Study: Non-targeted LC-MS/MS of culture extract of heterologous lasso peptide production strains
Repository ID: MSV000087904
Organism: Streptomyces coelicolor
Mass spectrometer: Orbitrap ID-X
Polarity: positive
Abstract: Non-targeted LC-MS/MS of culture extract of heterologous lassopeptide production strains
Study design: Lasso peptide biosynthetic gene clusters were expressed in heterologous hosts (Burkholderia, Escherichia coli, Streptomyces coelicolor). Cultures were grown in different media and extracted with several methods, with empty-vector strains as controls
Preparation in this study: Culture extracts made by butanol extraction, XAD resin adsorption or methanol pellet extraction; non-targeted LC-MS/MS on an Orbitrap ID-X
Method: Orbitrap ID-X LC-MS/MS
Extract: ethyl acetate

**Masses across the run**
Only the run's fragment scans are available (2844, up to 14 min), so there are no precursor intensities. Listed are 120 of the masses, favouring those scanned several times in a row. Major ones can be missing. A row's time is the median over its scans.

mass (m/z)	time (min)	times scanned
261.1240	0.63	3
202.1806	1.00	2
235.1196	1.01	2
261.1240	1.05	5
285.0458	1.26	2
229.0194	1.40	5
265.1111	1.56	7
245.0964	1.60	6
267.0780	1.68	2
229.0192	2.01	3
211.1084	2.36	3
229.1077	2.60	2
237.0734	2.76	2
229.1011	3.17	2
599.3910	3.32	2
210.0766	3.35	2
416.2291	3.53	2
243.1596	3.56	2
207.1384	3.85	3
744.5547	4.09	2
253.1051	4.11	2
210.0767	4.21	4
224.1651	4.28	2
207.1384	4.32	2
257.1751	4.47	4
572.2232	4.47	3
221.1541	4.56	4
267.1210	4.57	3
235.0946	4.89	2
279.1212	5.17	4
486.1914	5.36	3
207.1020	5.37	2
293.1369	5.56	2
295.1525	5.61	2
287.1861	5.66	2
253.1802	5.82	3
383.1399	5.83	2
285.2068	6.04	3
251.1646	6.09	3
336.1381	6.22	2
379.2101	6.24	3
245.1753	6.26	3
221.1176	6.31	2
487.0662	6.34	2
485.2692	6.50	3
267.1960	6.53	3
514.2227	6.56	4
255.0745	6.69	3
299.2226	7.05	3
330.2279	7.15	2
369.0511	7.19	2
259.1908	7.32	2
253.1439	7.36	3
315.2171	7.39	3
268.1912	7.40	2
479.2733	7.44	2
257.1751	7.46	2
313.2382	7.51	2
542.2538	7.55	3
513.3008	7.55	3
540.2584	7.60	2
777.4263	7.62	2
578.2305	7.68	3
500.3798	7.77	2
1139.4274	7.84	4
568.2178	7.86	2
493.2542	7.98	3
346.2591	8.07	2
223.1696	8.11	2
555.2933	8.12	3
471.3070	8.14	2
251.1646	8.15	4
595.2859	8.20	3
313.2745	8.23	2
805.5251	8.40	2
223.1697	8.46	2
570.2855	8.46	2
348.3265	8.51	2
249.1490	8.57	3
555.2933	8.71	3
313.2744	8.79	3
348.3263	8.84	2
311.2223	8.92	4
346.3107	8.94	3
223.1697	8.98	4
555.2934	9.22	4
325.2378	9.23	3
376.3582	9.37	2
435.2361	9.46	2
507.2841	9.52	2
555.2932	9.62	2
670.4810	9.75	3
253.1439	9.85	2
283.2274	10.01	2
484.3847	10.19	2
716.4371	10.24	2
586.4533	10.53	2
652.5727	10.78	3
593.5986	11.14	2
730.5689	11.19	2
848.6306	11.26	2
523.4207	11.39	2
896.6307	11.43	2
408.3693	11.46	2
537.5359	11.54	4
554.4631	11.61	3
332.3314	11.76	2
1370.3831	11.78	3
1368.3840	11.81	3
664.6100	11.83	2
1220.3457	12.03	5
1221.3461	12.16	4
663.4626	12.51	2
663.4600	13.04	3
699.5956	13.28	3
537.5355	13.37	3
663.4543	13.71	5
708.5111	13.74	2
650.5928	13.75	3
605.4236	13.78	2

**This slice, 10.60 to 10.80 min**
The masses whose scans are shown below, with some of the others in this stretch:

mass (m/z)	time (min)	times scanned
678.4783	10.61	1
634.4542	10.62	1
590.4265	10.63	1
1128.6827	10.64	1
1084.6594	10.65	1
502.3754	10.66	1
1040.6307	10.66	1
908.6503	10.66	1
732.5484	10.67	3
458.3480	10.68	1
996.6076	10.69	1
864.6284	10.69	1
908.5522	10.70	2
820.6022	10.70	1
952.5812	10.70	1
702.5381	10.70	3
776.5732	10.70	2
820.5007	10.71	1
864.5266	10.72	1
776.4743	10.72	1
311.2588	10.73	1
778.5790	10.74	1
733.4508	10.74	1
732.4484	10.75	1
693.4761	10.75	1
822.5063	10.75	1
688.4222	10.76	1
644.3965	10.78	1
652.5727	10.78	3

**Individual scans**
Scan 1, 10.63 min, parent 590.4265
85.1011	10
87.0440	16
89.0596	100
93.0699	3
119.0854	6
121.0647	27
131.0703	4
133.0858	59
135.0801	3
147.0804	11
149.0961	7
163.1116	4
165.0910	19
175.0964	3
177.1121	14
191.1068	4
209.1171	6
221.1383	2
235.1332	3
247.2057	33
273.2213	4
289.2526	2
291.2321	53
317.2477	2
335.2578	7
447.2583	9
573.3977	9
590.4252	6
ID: Tentatively CCCCCCCCCc1ccc(OCCOCCOCCOCCOCCOCCOCCOCCO)cc1 or a related isomer (C31H56O9, [M+NH4]+). Class: Phenol ethers.
Peak assignments:
  m/z 85.1011 C6H13+
  m/z 87.0440 C4H7O2+
  m/z 119.0854 C9H11+
  m/z 121.0647 C8H9O+
  m/z 131.0703 C6H11O3+
  m/z 147.0804 C10H11O+
  m/z 149.0961 C10H13O+
  m/z 163.1116 C11H15O+
  m/z 165.0910 C10H13O2+
  m/z 209.1171 C12H17O3+
  m/z 247.2057 C17H27O+
  m/z 291.2321 C19H31O2+
  m/z 447.2583 C22H39O9+
  m/z 573.3977 C31H57O9+ (NH3 lost)
  m/z 590.4252 C31H60NO9+ (precursor)
Candidates for C31H56O9 [M+NH4]+, with the chance of each:
  CCCCCCCCCc1ccc(OCCOCCOCCOCCOCCOCCOCCOCCO)cc1 0.30
  CCCCCCC(C)(C)c1ccc(OCCOCCOCCOCCOCCOCCOCCOCCO)cc1 0.20
  not listed 0.50

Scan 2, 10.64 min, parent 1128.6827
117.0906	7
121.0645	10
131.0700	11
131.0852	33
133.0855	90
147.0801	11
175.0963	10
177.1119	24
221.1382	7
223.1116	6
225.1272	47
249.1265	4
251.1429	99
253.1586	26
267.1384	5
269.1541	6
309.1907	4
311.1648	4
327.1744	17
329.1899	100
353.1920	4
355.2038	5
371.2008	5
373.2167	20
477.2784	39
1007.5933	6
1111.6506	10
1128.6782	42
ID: Low-mass fragments fit 133.0855 C6H13O3+, 131.0852 C10H11+, 131.0700 C6H11O3+, 121.0645 C8H9O+, 117.0906 C6H13O2+. No confident formula. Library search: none.

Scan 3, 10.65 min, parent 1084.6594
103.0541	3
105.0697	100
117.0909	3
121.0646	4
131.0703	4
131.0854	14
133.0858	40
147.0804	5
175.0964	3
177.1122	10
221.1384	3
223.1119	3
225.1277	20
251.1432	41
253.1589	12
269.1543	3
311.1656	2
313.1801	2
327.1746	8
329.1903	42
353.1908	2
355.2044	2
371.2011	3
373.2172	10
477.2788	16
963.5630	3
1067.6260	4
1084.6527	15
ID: Low-mass fragments fit 133.0858 C6H13O3+, 131.0854 C10H11+, 105.0697 C8H9+. No confident formula. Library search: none.

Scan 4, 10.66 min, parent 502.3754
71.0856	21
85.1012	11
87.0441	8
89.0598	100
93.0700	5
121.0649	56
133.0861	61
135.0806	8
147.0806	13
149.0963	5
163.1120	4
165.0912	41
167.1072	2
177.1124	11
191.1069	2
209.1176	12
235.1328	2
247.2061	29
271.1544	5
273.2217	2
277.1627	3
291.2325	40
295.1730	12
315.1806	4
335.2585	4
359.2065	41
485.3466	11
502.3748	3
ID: Ion C27H52NO7+, likely [M+NH4]+ of C27H48O7; structure open. Class: Benzene and substituted derivatives.
Peak assignments:
  m/z 71.0856 C5H11+
  m/z 85.1012 C6H13+
  m/z 87.0441 C4H7O2+
  m/z 93.0700 C7H9+
  m/z 121.0649 C8H9O+
  m/z 135.0806 C9H11O+
  m/z 147.0806 C10H11O+
  m/z 149.0963 C10H13O+
  m/z 165.0912 C10H13O2+
  m/z 209.1176 C12H17O3+
  m/z 247.2061 C17H27O+
  m/z 271.1544 C14H23O5+
  m/z 315.1806 C16H27O6+
  m/z 359.2065 C18H31O7+
  m/z 485.3466 C27H49O7+ (NH3 lost)
  m/z 502.3748 C27H52NO7+ (precursor)
Candidates for C27H48O7 [M+NH4]+, with the chance of each:
  CCCCCCC(C)(C)c1ccc(OCCOCCOCCOCCOCCOCCO)cc1 0.21
  CCCCCCCCCc1ccc(OCCOCCOCCOCCOCCOCCO)cc1 0.14
  not listed 0.65

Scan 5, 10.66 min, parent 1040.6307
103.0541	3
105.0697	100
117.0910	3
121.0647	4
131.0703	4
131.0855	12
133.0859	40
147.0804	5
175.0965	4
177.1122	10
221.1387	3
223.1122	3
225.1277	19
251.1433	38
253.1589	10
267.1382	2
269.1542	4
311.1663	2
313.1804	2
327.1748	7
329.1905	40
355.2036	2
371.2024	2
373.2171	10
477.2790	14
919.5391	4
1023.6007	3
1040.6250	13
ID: Low-mass fragments fit 133.0859 C6H13O3+, 131.0855 C10H11+, 105.0697 C8H9+. No confident formula. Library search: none.

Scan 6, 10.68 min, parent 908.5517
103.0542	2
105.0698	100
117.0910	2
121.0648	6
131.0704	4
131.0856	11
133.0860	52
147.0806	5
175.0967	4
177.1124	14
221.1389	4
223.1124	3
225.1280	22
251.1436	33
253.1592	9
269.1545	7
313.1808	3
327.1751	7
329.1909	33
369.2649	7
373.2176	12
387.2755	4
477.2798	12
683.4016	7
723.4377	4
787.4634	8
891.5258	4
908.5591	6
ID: Low-mass fragments fit 133.0860 C6H13O3+, 131.0856 C10H11+, 121.0648 C8H9O+, 105.0698 C8H9+. No confident formula. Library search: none.

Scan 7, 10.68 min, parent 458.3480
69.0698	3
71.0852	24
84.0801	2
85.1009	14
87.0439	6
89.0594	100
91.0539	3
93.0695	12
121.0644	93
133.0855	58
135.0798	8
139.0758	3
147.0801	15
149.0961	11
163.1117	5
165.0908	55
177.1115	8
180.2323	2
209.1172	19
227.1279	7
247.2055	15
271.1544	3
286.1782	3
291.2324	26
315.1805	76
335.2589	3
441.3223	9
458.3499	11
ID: Ion C25H48NO6+, likely [M+NH4]+ of C25H44O6; structure open. Class: Benzene and substituted derivatives.
Peak assignments:
  m/z 71.0852 C5H11+
  m/z 85.1009 C6H13+
  m/z 87.0439 C4H7O2+
  m/z 93.0695 C7H9+
  m/z 121.0644 C8H9O+
  m/z 135.0798 C9H11O+
  m/z 147.0801 C10H11O+
  m/z 149.0961 C10H13O+
  m/z 163.1117 C11H15O+
  m/z 165.0908 C10H13O2+
  m/z 209.1172 C12H17O3+
  m/z 227.1279 C12H19O4+
  m/z 247.2055 C17H27O+
  m/z 315.1805 C16H27O6+
  m/z 441.3223 C25H45O6+ (NH3 lost)
  m/z 458.3499 C25H48NO6+ (precursor)
Candidates for C25H44O6 [M+NH4]+, with the chance of each:
  CCCCCCC(C)(C)c1ccc(OCCOCCOCCOCCOCCO)cc1 0.28
  CCCCCCCCCc1ccc(OCCOCCOCCOCCOCCO)cc1 0.14
  not listed 0.58

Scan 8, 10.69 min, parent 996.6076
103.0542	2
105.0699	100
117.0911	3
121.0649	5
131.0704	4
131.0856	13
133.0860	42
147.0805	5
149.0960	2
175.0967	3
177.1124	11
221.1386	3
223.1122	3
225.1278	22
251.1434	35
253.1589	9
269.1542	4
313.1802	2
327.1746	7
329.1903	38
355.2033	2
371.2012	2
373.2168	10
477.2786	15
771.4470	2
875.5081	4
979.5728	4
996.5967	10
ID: Low-mass fragments fit 133.0860 C6H13O3+, 131.0856 C10H11+, 105.0699 C8H9+. No confident formula. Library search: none.

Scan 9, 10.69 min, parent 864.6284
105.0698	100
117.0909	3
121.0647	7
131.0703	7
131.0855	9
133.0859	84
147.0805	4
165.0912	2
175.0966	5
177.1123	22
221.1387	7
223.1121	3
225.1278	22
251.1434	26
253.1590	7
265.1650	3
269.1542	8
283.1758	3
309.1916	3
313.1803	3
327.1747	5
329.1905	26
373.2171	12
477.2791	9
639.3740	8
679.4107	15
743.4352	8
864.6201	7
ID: Ion C42H90NO16+, likely [M+NH4]+ of C42H86O16; structure open. This scan alone may not settle the call.
Peak assignments:
  m/z 105.0698 C8H9+
  m/z 121.0647 C8H9O+
  m/z 131.0703 C6H11O3+
  m/z 131.0855 C10H11+
  m/z 133.0859 C6H13O3+
  m/z 147.0805 C10H11O+
  m/z 175.0966 C8H15O4+
  m/z 177.1123 C8H17O4+
  m/z 221.1387 C10H21O5+
  m/z 225.1278 C16H17O+
  m/z 251.1434 C18H19O+
  m/z 253.1590 C18H21O+
  m/z 269.1542 C18H21O2+
  m/z 327.1747 C24H23O+
  m/z 329.1905 C24H25O+
  m/z 373.2171 C26H29O2+
  m/z 679.4107 C30H63O16+
  m/z 864.6201 C42H90NO16+ (precursor)
Candidates for C42H86O16 [M+NH4]+, with the chance of each:
  CCCCCCCCCCCCOCCOCCOCCOCCOCCOCCOCCOCCOCCOCCOCCOCCOCCOCCOCCO 0.36
  not listed 0.64

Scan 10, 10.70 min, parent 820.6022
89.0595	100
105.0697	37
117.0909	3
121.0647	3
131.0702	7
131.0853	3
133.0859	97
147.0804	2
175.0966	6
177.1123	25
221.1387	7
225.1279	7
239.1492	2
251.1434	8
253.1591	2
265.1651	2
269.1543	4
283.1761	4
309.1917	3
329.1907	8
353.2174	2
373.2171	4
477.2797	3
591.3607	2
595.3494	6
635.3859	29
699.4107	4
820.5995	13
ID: Low-mass fragments fit 133.0859 C6H13O3+, 131.0702 C6H11O3+, 105.0697 C8H9+, 89.0595 C4H9O2+. No confident formula. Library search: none.

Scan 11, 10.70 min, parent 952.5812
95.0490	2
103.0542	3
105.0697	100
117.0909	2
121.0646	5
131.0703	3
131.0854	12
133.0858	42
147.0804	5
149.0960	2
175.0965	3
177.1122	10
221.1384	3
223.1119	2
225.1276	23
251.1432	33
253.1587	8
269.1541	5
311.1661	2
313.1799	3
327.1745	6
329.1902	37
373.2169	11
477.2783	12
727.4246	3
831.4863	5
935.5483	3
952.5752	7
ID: Low-mass fragments fit 133.0858 C6H13O3+, 131.0854 C10H11+, 121.0646 C8H9O+, 105.0697 C8H9+. No confident formula. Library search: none.

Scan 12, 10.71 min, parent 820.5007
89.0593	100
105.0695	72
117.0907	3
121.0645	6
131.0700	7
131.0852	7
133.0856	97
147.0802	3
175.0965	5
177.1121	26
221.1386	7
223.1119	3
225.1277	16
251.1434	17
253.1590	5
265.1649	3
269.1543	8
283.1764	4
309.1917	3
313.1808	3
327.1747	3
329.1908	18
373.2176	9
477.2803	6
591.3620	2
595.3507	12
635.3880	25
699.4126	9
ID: Low-mass fragments fit 133.0856 C6H13O3+, 131.0852 C10H11+, 131.0700 C6H11O3+, 121.0645 C8H9O+, 105.0695 C8H9+, 89.0593 C4H9O2+. No confident formula. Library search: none.

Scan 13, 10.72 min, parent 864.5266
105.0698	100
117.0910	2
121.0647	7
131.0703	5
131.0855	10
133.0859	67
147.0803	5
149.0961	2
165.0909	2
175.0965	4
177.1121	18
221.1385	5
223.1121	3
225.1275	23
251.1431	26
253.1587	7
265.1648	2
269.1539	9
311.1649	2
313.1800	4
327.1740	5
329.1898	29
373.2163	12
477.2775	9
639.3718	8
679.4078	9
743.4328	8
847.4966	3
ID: Low-mass fragments fit 133.0859 C6H13O3+, 131.0855 C10H11+, 121.0647 C8H9O+, 105.0698 C8H9+. No confident formula. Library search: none.

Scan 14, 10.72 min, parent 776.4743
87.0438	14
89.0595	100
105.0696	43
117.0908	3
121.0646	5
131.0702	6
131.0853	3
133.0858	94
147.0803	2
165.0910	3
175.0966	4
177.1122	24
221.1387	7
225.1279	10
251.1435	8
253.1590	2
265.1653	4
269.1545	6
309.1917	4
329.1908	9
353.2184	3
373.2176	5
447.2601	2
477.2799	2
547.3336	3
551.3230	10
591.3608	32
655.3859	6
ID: Low-mass fragments fit 133.0858 C6H13O3+, 131.0702 C6H11O3+, 121.0646 C8H9O+, 105.0696 C8H9+, 89.0595 C4H9O2+, 87.0438 C4H7O2+. No confident formula. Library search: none.

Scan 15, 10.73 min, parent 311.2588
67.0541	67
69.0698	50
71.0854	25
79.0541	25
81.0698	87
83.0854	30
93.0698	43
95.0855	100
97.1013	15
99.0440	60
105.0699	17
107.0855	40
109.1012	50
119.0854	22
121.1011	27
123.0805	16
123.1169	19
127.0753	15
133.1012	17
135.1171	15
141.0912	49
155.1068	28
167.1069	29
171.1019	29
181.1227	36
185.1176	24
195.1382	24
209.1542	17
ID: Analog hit: FA 18:3 methyl ester | [M+H]+ | delta +18.0106 | +H2O. That gives C19H35O3+. The scaffold is a hypothesis.
Peak assignments:
  m/z 67.0541 C5H7+
  m/z 69.0698 C5H9+
  m/z 71.0854 C5H11+
  m/z 79.0541 C6H7+
  m/z 81.0698 C6H9+
  m/z 83.0854 C6H11+
  m/z 93.0698 C7H9+
  m/z 95.0855 C7H11+
  m/z 97.1013 C7H13+
  m/z 105.0699 C8H9+
  m/z 107.0855 C8H11+
  m/z 109.1012 C8H13+
  m/z 119.0854 C9H11+
  m/z 121.1011 C9H13+
  m/z 123.0805 C8H11O+
  m/z 123.1169 C9H15+
  m/z 133.1012 C10H13+
  m/z 135.1171 C10H15+
  m/z 141.0912 C8H13O2+
  m/z 155.1068 C9H15O2+
  m/z 167.1069 C10H15O2+
  m/z 181.1227 C11H17O2+
  m/z 195.1382 C12H19O2+

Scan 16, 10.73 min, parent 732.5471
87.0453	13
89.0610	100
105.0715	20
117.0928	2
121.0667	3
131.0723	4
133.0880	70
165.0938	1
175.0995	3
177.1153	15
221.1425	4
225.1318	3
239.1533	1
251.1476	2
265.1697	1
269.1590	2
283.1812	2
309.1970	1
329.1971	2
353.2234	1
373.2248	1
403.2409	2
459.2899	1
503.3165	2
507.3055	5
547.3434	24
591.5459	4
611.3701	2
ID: Tentative composition C36H78NO13+. This ion alone may not settle the call.

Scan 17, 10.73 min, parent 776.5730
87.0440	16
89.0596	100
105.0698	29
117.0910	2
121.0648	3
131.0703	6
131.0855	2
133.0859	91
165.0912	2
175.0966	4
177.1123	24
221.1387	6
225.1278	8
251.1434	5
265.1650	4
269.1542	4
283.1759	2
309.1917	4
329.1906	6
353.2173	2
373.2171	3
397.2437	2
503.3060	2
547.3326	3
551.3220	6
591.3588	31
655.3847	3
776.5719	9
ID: Tentative composition C38H82NO14+.
Peak assignments:
  m/z 87.0440 C4H7O2+
  m/z 89.0596 C4H9O2+
  m/z 105.0698 C8H9+
  m/z 131.0703 C6H11O3+
  m/z 133.0859 C6H13O3+
  m/z 175.0966 C8H15O4+
  m/z 177.1123 C8H17O4+
  m/z 221.1387 C10H21O5+
  m/z 225.1278 C16H17O+
  m/z 251.1434 C18H19O+
  m/z 269.1542 C18H21O2+
  m/z 329.1906 C24H25O+
  m/z 591.3588 C26H55O14+
  m/z 776.5719 C38H82NO14+ (precursor)
Candidates for C38H78O14 [M+NH4]+, with the chance of each:
  CCCCCCCCCCCCOCCOCCOCCOCCOCCOCCOCCOCCOCCOCCOCCOCCOCCO 0.38
  not listed 0.62

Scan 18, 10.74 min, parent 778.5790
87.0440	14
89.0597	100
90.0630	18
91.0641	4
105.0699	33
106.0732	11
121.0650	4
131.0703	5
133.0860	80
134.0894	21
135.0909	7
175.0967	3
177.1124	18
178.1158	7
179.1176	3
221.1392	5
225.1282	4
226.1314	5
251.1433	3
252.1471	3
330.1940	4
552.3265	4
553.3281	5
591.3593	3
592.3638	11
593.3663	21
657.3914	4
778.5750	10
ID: Low-mass fragments fit 133.0860 C6H13O3+, 105.0699 C8H9+, 89.0597 C4H9O2+, 87.0440 C4H7O2+. No confident formula. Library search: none.

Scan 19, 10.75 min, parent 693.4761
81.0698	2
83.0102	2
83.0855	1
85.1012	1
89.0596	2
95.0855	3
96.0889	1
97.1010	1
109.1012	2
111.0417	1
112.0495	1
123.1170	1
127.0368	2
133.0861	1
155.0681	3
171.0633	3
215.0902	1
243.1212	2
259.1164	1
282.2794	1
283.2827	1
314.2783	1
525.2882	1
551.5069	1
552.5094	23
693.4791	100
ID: Tentative composition C34H70NaO12+. This ion alone may not settle the call.

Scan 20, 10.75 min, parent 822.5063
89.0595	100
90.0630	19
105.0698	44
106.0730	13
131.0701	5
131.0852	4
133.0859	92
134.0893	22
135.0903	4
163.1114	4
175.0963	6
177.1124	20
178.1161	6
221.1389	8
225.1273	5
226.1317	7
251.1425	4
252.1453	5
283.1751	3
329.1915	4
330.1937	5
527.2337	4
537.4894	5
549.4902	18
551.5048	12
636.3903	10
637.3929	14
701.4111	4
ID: Low-mass fragments fit 133.0859 C6H13O3+, 131.0701 C6H11O3+, 105.0698 C8H9+, 89.0595 C4H9O2+. No confident formula. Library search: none.

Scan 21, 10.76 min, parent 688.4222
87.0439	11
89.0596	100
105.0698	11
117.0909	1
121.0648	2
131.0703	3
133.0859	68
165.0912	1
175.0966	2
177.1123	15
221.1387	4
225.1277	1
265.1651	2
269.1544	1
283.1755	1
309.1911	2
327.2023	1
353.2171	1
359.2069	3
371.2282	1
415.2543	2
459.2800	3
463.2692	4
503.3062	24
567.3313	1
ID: Low-mass fragments fit 133.0859 C6H13O3+, 105.0698 C8H9+, 89.0596 C4H9O2+, 87.0439 C4H7O2+. No confident formula. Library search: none.

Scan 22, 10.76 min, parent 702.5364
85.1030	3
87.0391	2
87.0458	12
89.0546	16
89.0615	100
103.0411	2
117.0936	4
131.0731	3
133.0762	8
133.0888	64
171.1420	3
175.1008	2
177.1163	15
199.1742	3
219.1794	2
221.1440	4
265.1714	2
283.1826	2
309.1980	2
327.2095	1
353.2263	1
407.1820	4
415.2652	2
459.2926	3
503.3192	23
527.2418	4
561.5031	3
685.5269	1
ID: Tentative composition C35H76NO12+. Some main peaks are unassigned, so the spectrum may be mixed.

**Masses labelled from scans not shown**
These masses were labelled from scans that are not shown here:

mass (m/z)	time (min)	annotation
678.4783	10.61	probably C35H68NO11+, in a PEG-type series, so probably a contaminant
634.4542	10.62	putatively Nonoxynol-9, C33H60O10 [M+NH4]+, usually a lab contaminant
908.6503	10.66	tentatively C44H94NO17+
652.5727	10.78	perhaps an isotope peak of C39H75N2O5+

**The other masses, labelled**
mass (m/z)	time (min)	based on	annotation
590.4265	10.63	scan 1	tentatively CCCCCCCCCc1ccc(OCCOCCOCCOCCOCCOCCOCCOCCO)cc1 or an isomer, C31H56O9 [M+NH4]+, usually a lab contaminant
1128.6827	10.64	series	likely a PEG-type polymer or detergent, in a series 44.026 Da apart in neutral mass
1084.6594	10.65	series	likely a PEG-type polymer or detergent, in a series 44.026 Da apart in neutral mass
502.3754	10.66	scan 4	probably C27H48O7 [M+NH4]+
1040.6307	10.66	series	likely a PEG-type polymer or detergent, in a series 44.026 Da apart in neutral mass
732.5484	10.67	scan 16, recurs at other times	tentatively C36H78NO13+ (perhaps background, or a peak's tail)
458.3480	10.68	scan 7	probably C25H44O6 [M+NH4]+
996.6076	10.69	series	likely a PEG-type polymer or detergent, in a series 44.026 Da apart in neutral mass
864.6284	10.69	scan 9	probably C42H86O16 [M+NH4]+
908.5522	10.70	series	likely a PEG-type polymer or detergent, in a series 44.026 Da apart in neutral mass
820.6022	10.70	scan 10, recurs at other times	unlabelled (perhaps background, or a peak's tail)
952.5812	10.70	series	likely a PEG-type polymer or detergent, in a series 44.026 Da apart in neutral mass
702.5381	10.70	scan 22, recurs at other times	tentatively C35H76NO12+ (the spectrum may be mixed) (perhaps background, or a peak's tail)
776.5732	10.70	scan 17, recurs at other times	tentatively C38H82NO14+ (perhaps background, or a peak's tail)
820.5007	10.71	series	likely a PEG-type polymer or detergent, in a series 44.026 Da apart in neutral mass
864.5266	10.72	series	likely a PEG-type polymer or detergent, in a series 44.026 Da apart in neutral mass
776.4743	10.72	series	likely a PEG-type polymer or detergent, in a series 44.026 Da apart in neutral mass
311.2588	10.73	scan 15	C19H35O3+
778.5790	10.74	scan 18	unlabelled
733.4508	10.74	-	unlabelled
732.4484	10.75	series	likely a PEG-type polymer or detergent, in a series 44.026 Da apart in neutral mass
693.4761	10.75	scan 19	tentatively C34H70NaO12+
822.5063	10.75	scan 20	unlabelled
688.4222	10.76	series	likely a PEG-type polymer or detergent, in a series 44.026 Da apart in neutral mass
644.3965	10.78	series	likely a PEG-type polymer or detergent, in a series 44.026 Da apart in neutral mass